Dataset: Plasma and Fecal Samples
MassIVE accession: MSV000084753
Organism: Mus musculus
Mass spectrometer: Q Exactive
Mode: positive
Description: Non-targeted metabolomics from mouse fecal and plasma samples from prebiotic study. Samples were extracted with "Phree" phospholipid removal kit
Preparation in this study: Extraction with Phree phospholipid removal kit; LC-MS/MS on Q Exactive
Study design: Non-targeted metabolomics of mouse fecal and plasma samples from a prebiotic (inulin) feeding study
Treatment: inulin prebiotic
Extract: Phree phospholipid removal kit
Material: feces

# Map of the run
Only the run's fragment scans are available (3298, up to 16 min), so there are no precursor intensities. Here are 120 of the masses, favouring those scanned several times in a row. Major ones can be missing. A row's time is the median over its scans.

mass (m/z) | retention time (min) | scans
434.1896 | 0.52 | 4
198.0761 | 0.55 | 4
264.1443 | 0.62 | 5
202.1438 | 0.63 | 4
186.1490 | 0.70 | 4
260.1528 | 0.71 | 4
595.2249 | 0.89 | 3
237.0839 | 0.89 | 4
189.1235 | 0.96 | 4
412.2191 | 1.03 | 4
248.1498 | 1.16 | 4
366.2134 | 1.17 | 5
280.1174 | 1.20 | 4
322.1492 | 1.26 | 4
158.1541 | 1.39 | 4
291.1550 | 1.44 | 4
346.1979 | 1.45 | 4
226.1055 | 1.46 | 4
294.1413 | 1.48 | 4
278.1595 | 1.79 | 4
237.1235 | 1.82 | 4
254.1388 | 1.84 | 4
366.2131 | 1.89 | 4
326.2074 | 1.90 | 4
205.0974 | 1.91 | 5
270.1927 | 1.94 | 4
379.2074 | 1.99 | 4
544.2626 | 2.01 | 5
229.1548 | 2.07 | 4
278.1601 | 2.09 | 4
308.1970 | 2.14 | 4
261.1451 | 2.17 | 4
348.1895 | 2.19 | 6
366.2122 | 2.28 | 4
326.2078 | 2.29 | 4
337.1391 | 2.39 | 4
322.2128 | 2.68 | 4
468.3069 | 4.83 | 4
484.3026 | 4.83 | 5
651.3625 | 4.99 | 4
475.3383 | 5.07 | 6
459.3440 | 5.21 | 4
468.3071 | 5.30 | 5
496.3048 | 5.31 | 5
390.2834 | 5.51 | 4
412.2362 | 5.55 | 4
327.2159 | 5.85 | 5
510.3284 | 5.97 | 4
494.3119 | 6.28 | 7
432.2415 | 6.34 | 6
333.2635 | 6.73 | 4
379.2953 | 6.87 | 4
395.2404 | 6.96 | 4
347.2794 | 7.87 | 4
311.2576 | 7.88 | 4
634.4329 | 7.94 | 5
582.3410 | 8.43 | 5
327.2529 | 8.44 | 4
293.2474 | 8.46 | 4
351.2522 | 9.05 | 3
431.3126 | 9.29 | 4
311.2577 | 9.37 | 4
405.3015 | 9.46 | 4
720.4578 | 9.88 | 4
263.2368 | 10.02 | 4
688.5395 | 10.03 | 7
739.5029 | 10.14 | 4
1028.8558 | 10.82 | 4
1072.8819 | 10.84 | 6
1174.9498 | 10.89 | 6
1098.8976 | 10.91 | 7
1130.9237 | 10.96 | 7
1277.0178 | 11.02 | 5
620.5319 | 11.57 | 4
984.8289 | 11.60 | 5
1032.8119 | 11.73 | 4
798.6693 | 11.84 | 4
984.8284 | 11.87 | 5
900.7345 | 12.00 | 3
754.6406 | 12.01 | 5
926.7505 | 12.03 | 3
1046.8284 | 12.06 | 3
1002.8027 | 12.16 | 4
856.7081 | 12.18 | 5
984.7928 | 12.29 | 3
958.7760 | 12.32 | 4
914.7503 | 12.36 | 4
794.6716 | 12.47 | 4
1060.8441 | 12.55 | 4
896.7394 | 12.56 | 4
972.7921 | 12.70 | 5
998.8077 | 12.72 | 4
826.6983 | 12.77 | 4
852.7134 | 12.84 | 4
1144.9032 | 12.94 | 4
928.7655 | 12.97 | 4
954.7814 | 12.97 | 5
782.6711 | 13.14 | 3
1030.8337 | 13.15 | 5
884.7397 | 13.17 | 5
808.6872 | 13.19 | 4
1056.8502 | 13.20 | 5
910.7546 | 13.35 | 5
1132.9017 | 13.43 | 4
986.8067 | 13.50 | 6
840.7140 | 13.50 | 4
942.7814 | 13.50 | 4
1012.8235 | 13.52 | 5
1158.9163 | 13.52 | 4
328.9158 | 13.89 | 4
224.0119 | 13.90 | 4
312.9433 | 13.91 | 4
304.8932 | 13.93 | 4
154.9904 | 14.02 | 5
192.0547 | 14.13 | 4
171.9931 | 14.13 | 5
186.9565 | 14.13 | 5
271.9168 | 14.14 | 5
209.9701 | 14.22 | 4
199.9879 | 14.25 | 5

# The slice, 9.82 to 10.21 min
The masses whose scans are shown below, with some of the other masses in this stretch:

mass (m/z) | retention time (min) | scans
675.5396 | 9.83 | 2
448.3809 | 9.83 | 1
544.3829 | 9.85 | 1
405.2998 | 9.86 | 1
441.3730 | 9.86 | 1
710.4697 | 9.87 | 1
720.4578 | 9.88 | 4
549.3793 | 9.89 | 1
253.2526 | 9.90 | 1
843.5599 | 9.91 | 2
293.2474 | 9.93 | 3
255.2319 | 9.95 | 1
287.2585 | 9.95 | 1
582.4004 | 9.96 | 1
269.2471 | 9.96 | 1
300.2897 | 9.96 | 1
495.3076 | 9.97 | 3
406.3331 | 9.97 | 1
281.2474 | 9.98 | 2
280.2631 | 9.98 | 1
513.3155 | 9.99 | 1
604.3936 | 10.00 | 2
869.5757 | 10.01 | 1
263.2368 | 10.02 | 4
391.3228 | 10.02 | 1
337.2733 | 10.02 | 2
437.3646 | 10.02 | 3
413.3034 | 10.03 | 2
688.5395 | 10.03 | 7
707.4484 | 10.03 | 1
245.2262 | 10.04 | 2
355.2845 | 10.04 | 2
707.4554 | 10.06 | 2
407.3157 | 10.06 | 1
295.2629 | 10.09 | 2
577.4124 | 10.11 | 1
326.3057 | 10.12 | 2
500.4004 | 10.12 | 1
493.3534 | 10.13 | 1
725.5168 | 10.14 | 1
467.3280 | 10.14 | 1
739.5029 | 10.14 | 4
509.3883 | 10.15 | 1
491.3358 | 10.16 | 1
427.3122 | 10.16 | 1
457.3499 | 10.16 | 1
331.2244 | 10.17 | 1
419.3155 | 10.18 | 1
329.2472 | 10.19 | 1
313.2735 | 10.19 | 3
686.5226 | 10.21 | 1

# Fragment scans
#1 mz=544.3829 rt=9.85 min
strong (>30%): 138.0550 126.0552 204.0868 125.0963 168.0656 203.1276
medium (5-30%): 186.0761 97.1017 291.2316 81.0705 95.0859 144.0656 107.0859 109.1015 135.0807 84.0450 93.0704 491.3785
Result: Tentative composition C29H54NO8+. Another ion of the same compound would help confirm this.
Fragment ions:
  291.2316: C19H31O2+
  204.0868: C8H14NO5+
  203.1276: C10H19O4+
  186.0761: C8H12NO4+
  168.0656: C8H10NO3+
  144.0656: C6H10NO3+
  138.0550: C7H8NO2+
  135.0807: C9H11O+
  126.0552: C6H8NO2+
  125.0963: C8H13O+
  109.1015: C8H13+
  107.0859: C8H11+
  97.1017: C7H13+
  95.0859: C7H11+
  93.0704: C7H9+
  84.0450: C4H6NO+
  81.0705: C6H9+

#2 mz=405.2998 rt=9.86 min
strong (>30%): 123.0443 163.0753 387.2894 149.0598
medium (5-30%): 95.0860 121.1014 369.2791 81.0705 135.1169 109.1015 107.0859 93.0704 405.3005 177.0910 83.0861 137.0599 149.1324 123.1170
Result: The ion is C25H41O4+. Class: Fatty Acyls.
Fragment ions:
  405.3005: C25H41O4+ precursor
  387.2894: C25H39O3+
  369.2791: C25H37O2+
  177.0910: C11H13O2+
  163.0753: C10H11O2+
  149.1324: C11H17+
  149.0598: C9H9O2+
  137.0599: C8H9O2+
  135.1169: C10H15+
  123.1170: C9H15+
  123.0443: C7H7O2+
  121.1014: C9H13+
  109.1015: C8H13+
  107.0859: C8H11+
  95.0860: C7H11+
  93.0704: C7H9+
  83.0861: C6H11+
  81.0705: C6H9+

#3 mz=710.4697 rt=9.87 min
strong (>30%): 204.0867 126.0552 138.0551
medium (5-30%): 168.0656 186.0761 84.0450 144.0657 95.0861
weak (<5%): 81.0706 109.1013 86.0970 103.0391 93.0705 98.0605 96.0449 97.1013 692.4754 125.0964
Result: Low-mass fragments fit 168.0656 C8H10NO3+, 144.0657 C6H10NO3+, 138.0551 C7H8NO2+, 126.0552 C6H8NO2+, 95.0861 C7H11+, 84.0450 C4H6NO+.

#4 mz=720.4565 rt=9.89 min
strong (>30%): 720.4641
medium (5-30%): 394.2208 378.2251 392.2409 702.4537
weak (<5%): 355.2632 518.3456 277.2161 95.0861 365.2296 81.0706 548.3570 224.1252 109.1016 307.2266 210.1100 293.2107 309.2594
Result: Low-mass fragments fit 109.1016 C8H13+, 95.0861 C7H11+, 81.0706 C6H9+.

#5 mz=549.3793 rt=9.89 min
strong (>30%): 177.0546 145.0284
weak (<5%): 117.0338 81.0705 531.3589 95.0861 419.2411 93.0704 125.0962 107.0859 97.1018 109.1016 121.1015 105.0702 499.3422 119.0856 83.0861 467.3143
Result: Ranked ion formulas (unconfirmed): C32H53O7+ 0.85. The first would be C32H52O7 as [M+H]+. Assuming C32H53O7+: fragment formulas: 177.0546 C10H9O3+, 145.0284 C9H5O2+, 117.0338 C8H5O+, 81.0705 C6H9+.

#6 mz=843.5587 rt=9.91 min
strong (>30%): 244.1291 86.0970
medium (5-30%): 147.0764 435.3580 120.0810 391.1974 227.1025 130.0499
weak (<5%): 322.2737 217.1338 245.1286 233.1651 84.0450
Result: Tentative composition C45H75N6O9+. Class: Polypeptides.
Fragment ions:
  435.3580: C26H47N2O3+
  244.1291: C10H18N3O4+
  227.1025: C10H15N2O4+
  147.0764: C5H11N2O3+
  130.0499: C5H8NO3+
  120.0810: C8H10N+
  86.0970: C5H12N+

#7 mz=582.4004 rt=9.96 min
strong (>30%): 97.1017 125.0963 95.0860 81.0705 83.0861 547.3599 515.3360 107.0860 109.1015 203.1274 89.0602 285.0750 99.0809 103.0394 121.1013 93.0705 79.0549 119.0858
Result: Tentative composition C32H56NO8+.
Fragment ions:
  515.3360: C31H47O6+
  285.0750: C16H13O5+
  203.1274: C10H19O4+
  125.0963: C8H13O+
  121.1013: C9H13+
  119.0858: C9H11+
  109.1015: C8H13+
  107.0860: C8H11+
  103.0394: C4H7O3+
  99.0809: C6H11O+
  97.1017: C7H13+
  95.0860: C7H11+
  93.0705: C7H9+
  83.0861: C6H11+
  81.0705: C6H9+
  79.0549: C6H7+

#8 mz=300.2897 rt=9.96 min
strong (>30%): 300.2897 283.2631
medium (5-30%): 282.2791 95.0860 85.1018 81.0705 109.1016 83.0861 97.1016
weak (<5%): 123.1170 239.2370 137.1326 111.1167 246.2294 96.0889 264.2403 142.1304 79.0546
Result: Likely Palmitoylethanolamide, CCCCCCCCCCCCCCCC(=O)NCCO or a close isomer (C18H37NO2, [M+H]+). Class: Organonitrogen compounds.
Fragment ions:
  300.2897: C18H38NO2+ precursor
  283.2631: C18H35O2+
  282.2791: C18H36NO+
  239.2370: C16H31O+
  123.1170: C9H15+
  109.1016: C8H13+
  97.1016: C7H13+
  95.0860: C7H11+
  85.1018: C6H13+
  83.0861: C6H11+
  81.0705: C6H9+

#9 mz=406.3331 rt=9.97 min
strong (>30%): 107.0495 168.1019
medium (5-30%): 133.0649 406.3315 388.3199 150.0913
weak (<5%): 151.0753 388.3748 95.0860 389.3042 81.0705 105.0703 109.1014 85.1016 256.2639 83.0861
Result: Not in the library, but it fragments like 3-hydroxyoctadecanoyl 3-methoxytyramine (CCCCCCCCCCCCCCCC(O)CC(=O)NCCc1ccc(O)c(OC)c1) offset by -44.0262 = -C2H4O. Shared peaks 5, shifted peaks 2. That gives C25H43NO3 ([M+H]+). The link is tentative.
Fragment ions:
  406.3315: C25H44NO3+ precursor
  388.3199: C25H42NO2+
  168.1019: C9H14NO2+
  151.0753: C9H11O2+
  109.1014: C8H13+
  107.0495: C7H7O+
  95.0860: C7H11+
  85.1016: C6H13+
  83.0861: C6H11+
  81.0705: C6H9+

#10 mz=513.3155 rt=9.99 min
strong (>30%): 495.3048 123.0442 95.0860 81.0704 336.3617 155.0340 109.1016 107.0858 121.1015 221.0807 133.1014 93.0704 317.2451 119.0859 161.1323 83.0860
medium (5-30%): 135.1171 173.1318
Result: Mass differences fit H2O to 495.3048. Low-mass fragments fit 161.1323 C12H17+, 135.1171 C10H15+, 133.1014 C10H13+, 123.0442 C7H7O2+, 121.1015 C9H13+, 119.0859 C9H11+, 109.1016 C8H13+, 107.0858 C8H11+, 95.0860 C7H11+, 93.0704 C7H9+, 83.0860 C6H11+, 81.0704 C6H9+.

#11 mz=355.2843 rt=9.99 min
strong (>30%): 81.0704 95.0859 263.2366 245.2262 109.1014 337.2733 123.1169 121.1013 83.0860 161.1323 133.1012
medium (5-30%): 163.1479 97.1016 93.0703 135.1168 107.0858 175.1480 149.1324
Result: Likely formula C21H38O4 ([M+H]+, ion C21H39O4+).
Fragment ions:
  337.2733: C21H37O3+
  263.2366: C18H31O+
  245.2262: C18H29+
  175.1480: C13H19+
  163.1479: C12H19+
  161.1323: C12H17+
  149.1324: C11H17+
  135.1168: C10H15+
  133.1012: C10H13+
  123.1169: C9H15+
  121.1013: C9H13+
  109.1014: C8H13+
  107.0858: C8H11+
  97.1016: C7H13+
  95.0859: C7H11+
  93.0703: C7H9+
  83.0860: C6H11+
  81.0704: C6H9+

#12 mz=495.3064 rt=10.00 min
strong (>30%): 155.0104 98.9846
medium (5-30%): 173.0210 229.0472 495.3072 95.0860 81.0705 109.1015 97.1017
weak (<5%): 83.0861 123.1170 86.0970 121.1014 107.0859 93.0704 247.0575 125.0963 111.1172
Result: Likely formula C24H47O8P ([M+H]+, ion C24H48O8P+). Class: Glycerophospholipids.
Fragment ions:
  495.3072: C24H48O8P+ precursor
  229.0472: C6H14O7P+
  173.0210: C3H10O6P+
  155.0104: C3H8O5P+
  109.1015: C8H13+
  98.9846: H4O4P+
  97.1017: C7H13+
  95.0860: C7H11+
  83.0861: C6H11+
  81.0705: C6H9+

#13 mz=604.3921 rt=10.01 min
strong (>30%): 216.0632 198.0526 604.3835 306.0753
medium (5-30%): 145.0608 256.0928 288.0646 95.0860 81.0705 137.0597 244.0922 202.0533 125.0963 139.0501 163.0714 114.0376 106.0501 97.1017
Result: Low-mass fragments fit 145.0608 C5H9N2O3+, 139.0501 C6H7N2O2+, 125.0963 C8H13O+, 106.0501 C3H8NO3+, 97.1017 C7H13+, 95.0860 C7H11+, 81.0705 C6H9+.

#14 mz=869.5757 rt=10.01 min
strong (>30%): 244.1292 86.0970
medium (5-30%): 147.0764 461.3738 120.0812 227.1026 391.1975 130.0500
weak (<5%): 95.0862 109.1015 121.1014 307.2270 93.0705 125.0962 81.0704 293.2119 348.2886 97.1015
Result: Likely formula C47H76N6O9 ([M+H]+, ion C47H77N6O9+).
Fragment ions:
  461.3738: C28H49N2O3+
  244.1292: C10H18N3O4+
  227.1026: C10H15N2O4+
  147.0764: C5H11N2O3+
  130.0500: C5H8NO3+
  120.0812: C8H10N+
  86.0970: C5H12N+

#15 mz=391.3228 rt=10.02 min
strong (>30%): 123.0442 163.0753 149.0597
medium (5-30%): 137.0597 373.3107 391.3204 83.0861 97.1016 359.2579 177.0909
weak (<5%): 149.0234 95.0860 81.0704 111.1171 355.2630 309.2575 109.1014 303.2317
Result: The ion is C25H43O3+. Class: Fatty Acyls.
Chance of each structure for C25H42O3 [M+H]+:
  1-(3,5-dihydroxyphenyl)nonadecan-2-one, CCCCCCCCCCCCCCCCCC(=O)Cc1cc(O)cc(O)c1: 0.10
  OCCCCCCCCCCC=CCCCCCCCc1cc(O)cc(O)c1 (in silico): 0.03
  something else: 0.87
Fragment ions:
  391.3204: C25H43O3+ precursor
  373.3107: C25H41O2+
  177.0909: C11H13O2+
  163.0753: C10H11O2+
  149.0597: C9H9O2+
  137.0597: C8H9O2+
  123.0442: C7H7O2+
  97.1016: C7H13+
  95.0860: C7H11+
  83.0861: C6H11+
  81.0704: C6H9+

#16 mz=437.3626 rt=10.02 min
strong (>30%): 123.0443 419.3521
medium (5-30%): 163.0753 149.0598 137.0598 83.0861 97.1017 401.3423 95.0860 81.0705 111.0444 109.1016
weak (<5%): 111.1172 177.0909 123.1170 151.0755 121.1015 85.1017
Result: Likely formula C27H48O4 ([M+H]+, ion C27H49O4+). Class: Fatty Acyls.
Chance of each structure for C27H48O4 [M+H]+:
  OCCCCCCCCCCCCCCCCCCCC(O)Cc1cc(O)cc(O)c1 (in silico): 0.07
  CCCCCCC(O)C(O)CCCCCCCCCCCCCc1cc(O)cc(O)c1 (in silico): 0.06
  something else: 0.87
Fragment ions:
  419.3521: C27H47O3+
  401.3423: C27H45O2+
  177.0909: C11H13O2+
  163.0753: C10H11O2+
  149.0598: C9H9O2+
  137.0598: C8H9O2+
  123.0443: C7H7O2+
  111.1172: C8H15+
  111.0444: C6H7O2+
  109.1016: C8H13+
  97.1017: C7H13+
  95.0860: C7H11+
  83.0861: C6H11+
  81.0705: C6H9+

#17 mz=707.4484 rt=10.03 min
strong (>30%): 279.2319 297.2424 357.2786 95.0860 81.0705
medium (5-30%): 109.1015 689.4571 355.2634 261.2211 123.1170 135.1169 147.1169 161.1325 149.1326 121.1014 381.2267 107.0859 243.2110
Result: Low-mass fragments fit 161.1325 C12H17+, 149.1326 C11H17+, 147.1169 C11H15+, 135.1169 C10H15+, 123.1170 C9H15+, 121.1014 C9H13+, 109.1015 C8H13+, 107.0859 C8H11+, 95.0860 C7H11+, 81.0705 C6H9+. Ranked ion formulas (unconfirmed): C38H63N2O10+ 0.19.

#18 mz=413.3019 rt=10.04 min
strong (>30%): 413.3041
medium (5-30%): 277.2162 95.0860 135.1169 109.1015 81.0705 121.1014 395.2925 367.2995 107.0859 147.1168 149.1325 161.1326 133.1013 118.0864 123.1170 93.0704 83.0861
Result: Tentative composition C25H42NaO3+. Another ion of the same compound would help confirm this.
Fragment ions:
  413.3041: C25H42NaO3+ precursor
  395.2925: C25H40NaO2+
  277.2162: C18H29O2+
  161.1326: C12H17+
  149.1325: C11H17+
  147.1168: C11H15+
  135.1169: C10H15+
  133.1013: C10H13+
  123.1170: C9H15+
  121.1014: C9H13+
  109.1015: C8H13+
  107.0859: C8H11+
  95.0860: C7H11+
  93.0704: C7H9+
  83.0861: C6H11+
  81.0705: C6H9+

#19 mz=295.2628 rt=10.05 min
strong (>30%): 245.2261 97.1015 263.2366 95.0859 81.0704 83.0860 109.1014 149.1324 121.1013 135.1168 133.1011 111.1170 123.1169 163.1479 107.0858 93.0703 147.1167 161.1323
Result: Likely formula C19H34O2 ([M+H]+, ion C19H35O2+). Class: Fatty Acyls.
Fragment ions:
  263.2366: C18H31O+
  245.2261: C18H29+
  163.1479: C12H19+
  161.1323: C12H17+
  149.1324: C11H17+
  147.1167: C11H15+
  135.1168: C10H15+
  133.1011: C10H13+
  123.1169: C9H15+
  121.1013: C9H13+
  111.1170: C8H15+
  109.1014: C8H13+
  107.0858: C8H11+
  97.1015: C7H13+
  95.0859: C7H11+
  93.0703: C7H9+
  83.0860: C6H11+
  81.0704: C6H9+

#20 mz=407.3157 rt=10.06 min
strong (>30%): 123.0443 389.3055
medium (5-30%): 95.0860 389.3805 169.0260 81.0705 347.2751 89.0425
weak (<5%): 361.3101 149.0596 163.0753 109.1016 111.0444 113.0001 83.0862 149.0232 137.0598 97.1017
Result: Likely formula C25H42O4 ([M+H]+, ion C25H43O4+).
Chance of each structure for C25H42O4 [M+H]+:
  O=C(O)CCCCCCCCCCCCCCCCCCc1cc(O)cc(O)c1 (in silico): 0.11
  something else: 0.89
Fragment ions:
  389.3055: C25H41O3+
  361.3101: C24H41O2+
  163.0753: C10H11O2+
  149.0596: C9H9O2+
  123.0443: C7H7O2+
  95.0860: C7H11+
  81.0705: C6H9+

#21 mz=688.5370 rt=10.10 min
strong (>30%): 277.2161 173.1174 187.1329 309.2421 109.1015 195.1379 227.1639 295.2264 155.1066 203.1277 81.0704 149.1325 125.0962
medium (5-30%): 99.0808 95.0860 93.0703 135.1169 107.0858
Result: Ranked ion formulas (unconfirmed): C38H74NO9+ 0.52. The first would be C38H73NO9 as [M+H]+. Assuming C38H74NO9+: assigned product ions: 309.2421 C19H33O3+, 295.2264 C18H31O3+, 277.2161 C18H29O2+, 227.1639 C13H23O3+, 203.1277 C10H19O4+, 195.1379 C12H19O2+, 187.1329 C10H19O3+, 173.1174 C9H17O3+, 155.1066 C9H15O2+, 149.1325 C11H17+, 135.1169 C10H15+, 125.0962 C8H13O+, 109.1015 C8H13+, 107.0858 C8H11+, 99.0808 C6H11O+, 95.0860 C7H11+, 93.0703 C7H9+, 81.0704 C6H9+.

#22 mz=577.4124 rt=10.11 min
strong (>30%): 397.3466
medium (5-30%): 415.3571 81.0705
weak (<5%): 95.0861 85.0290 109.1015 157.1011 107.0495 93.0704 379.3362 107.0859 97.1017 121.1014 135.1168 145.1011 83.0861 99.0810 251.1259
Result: Likely formula C34H56O7 ([M+H]+, ion C34H57O7+). Class: Steroids and steroid derivatives.
Chance of each structure for C34H56O7 [M+H]+:
  CC(C)C(C)CCC(C)C1CCC2C3C(=O)C=C4CC(OC5OC(CO)C(O)C(O)C5O)CCC4(C)C3CCC12C (in silico): 0.11
  CC(C)C(C)CCC(C)C1CCC2C3CC=C4CC(OC5OC(CO)C(O)C(O)C5O)CCC4(C)C3C(=O)CC12C: 0.04
  something else: 0.85
Fragment ions:
  415.3571: C28H47O2+
  397.3466: C28H45O+
  81.0705: C6H9+

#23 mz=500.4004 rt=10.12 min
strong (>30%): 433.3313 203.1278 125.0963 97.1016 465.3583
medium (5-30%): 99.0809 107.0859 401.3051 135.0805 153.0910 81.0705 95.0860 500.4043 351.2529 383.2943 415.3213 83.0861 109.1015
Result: Low-mass fragments fit 135.0805 C9H11O+, 125.0963 C8H13O+, 109.1015 C8H13+, 107.0859 C8H11+, 99.0809 C6H11O+, 97.1016 C7H13+, 95.0860 C7H11+, 83.0861 C6H11+, 81.0705 C6H9+.

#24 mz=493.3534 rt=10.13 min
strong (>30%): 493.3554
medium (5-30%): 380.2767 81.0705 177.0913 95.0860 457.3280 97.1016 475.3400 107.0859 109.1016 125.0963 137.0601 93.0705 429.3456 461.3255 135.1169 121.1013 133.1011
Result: The ion is C29H49O6+.
Fragment ions:
  493.3554: C29H49O6+ precursor
  461.3255: C28H45O5+
  177.0913: C11H13O2+
  137.0601: C8H9O2+
  135.1169: C10H15+
  133.1011: C10H13+
  125.0963: C8H13O+
  121.1013: C9H13+
  109.1016: C8H13+
  107.0859: C8H11+
  97.1016: C7H13+
  95.0860: C7H11+
  93.0705: C7H9+
  81.0705: C6H9+

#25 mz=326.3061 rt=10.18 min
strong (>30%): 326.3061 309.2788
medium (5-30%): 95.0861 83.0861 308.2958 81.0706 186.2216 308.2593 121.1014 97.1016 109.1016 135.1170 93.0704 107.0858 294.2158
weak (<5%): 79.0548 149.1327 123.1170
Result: Tentatively the lipid NAE 18:1 (C20H39NO2, [M+H]+).
Fragment ions:
  326.3061: C20H40NO2+ precursor
  309.2788: C20H37O2+
  308.2958: C20H38NO+
  186.2216: C12H28N+
  149.1327: C11H17+
  135.1170: C10H15+
  123.1170: C9H15+
  121.1014: C9H13+
  109.1016: C8H13+
  107.0858: C8H11+
  97.1016: C7H13+
  95.0861: C7H11+
  93.0704: C7H9+
  83.0861: C6H11+
  81.0706: C6H9+
  79.0548: C6H7+

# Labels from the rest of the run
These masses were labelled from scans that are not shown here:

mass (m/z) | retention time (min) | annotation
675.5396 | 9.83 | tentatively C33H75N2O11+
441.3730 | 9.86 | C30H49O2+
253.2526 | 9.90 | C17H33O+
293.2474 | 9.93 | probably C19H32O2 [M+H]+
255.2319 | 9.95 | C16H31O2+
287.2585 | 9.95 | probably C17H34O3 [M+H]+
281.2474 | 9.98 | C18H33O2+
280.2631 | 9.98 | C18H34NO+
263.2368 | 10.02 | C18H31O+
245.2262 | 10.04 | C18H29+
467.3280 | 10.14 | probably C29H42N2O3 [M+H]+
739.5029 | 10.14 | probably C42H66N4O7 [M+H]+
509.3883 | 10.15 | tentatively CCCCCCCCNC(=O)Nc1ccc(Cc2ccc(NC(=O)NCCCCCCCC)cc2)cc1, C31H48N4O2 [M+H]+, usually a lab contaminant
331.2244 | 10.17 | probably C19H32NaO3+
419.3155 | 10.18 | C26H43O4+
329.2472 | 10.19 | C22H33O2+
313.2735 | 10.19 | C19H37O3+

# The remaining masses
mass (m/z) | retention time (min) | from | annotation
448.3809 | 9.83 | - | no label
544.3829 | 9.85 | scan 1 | tentatively C29H54NO8+
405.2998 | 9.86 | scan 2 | C25H41O4+
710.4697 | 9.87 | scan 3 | no label
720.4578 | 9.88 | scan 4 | no label
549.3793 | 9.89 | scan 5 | no label
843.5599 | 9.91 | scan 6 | tentatively C45H75N6O9+
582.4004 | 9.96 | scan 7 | tentatively C32H56NO8+
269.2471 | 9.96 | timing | probably [M+H-H2O]+ of the molecule that gives 287.2585 (C17H34O3)
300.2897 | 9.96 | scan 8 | likely Palmitoylethanolamide or an isomer, C18H37NO2 [M+H]+
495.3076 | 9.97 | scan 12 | probably C24H47O8P [M+H]+
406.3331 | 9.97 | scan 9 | probably C25H43NO3 [M+H]+
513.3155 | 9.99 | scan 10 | no label
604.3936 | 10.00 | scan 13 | no label
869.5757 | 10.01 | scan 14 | probably C47H76N6O9 [M+H]+
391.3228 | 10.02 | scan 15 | C25H43O3+
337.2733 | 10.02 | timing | probably [M+H-H2O]+ of the molecule that gives 355.2845 (C21H38O4)
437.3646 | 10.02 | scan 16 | probably C27H48O4 [M+H]+
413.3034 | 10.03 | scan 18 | tentatively C25H42NaO3+
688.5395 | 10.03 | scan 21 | no label
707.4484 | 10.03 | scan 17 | no label
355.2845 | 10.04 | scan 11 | probably C21H38O4 [M+H]+
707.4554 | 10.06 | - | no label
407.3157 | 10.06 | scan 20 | probably C25H42O4 [M+H]+
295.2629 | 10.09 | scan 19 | probably C19H34O2 [M+H]+
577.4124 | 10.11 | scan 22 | probably C34H56O7 [M+H]+
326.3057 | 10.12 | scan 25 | tentatively NAE 18:1, C20H39NO2 [M+H]+
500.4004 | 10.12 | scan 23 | no label
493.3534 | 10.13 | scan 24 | C29H49O6+
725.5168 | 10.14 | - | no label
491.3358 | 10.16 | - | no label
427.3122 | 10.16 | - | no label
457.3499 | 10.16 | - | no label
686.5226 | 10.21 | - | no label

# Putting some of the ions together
- At 9.95 min, 2 masses probably come from one molecule, C17H34O3: 287.2585 [M+H]+ and 269.2471 [M+H-H2O]+.
- At 10.04 min, 2 masses probably come from one molecule, C21H38O4: 355.2845 [M+H]+ and 337.2733 [M+H-H2O]+.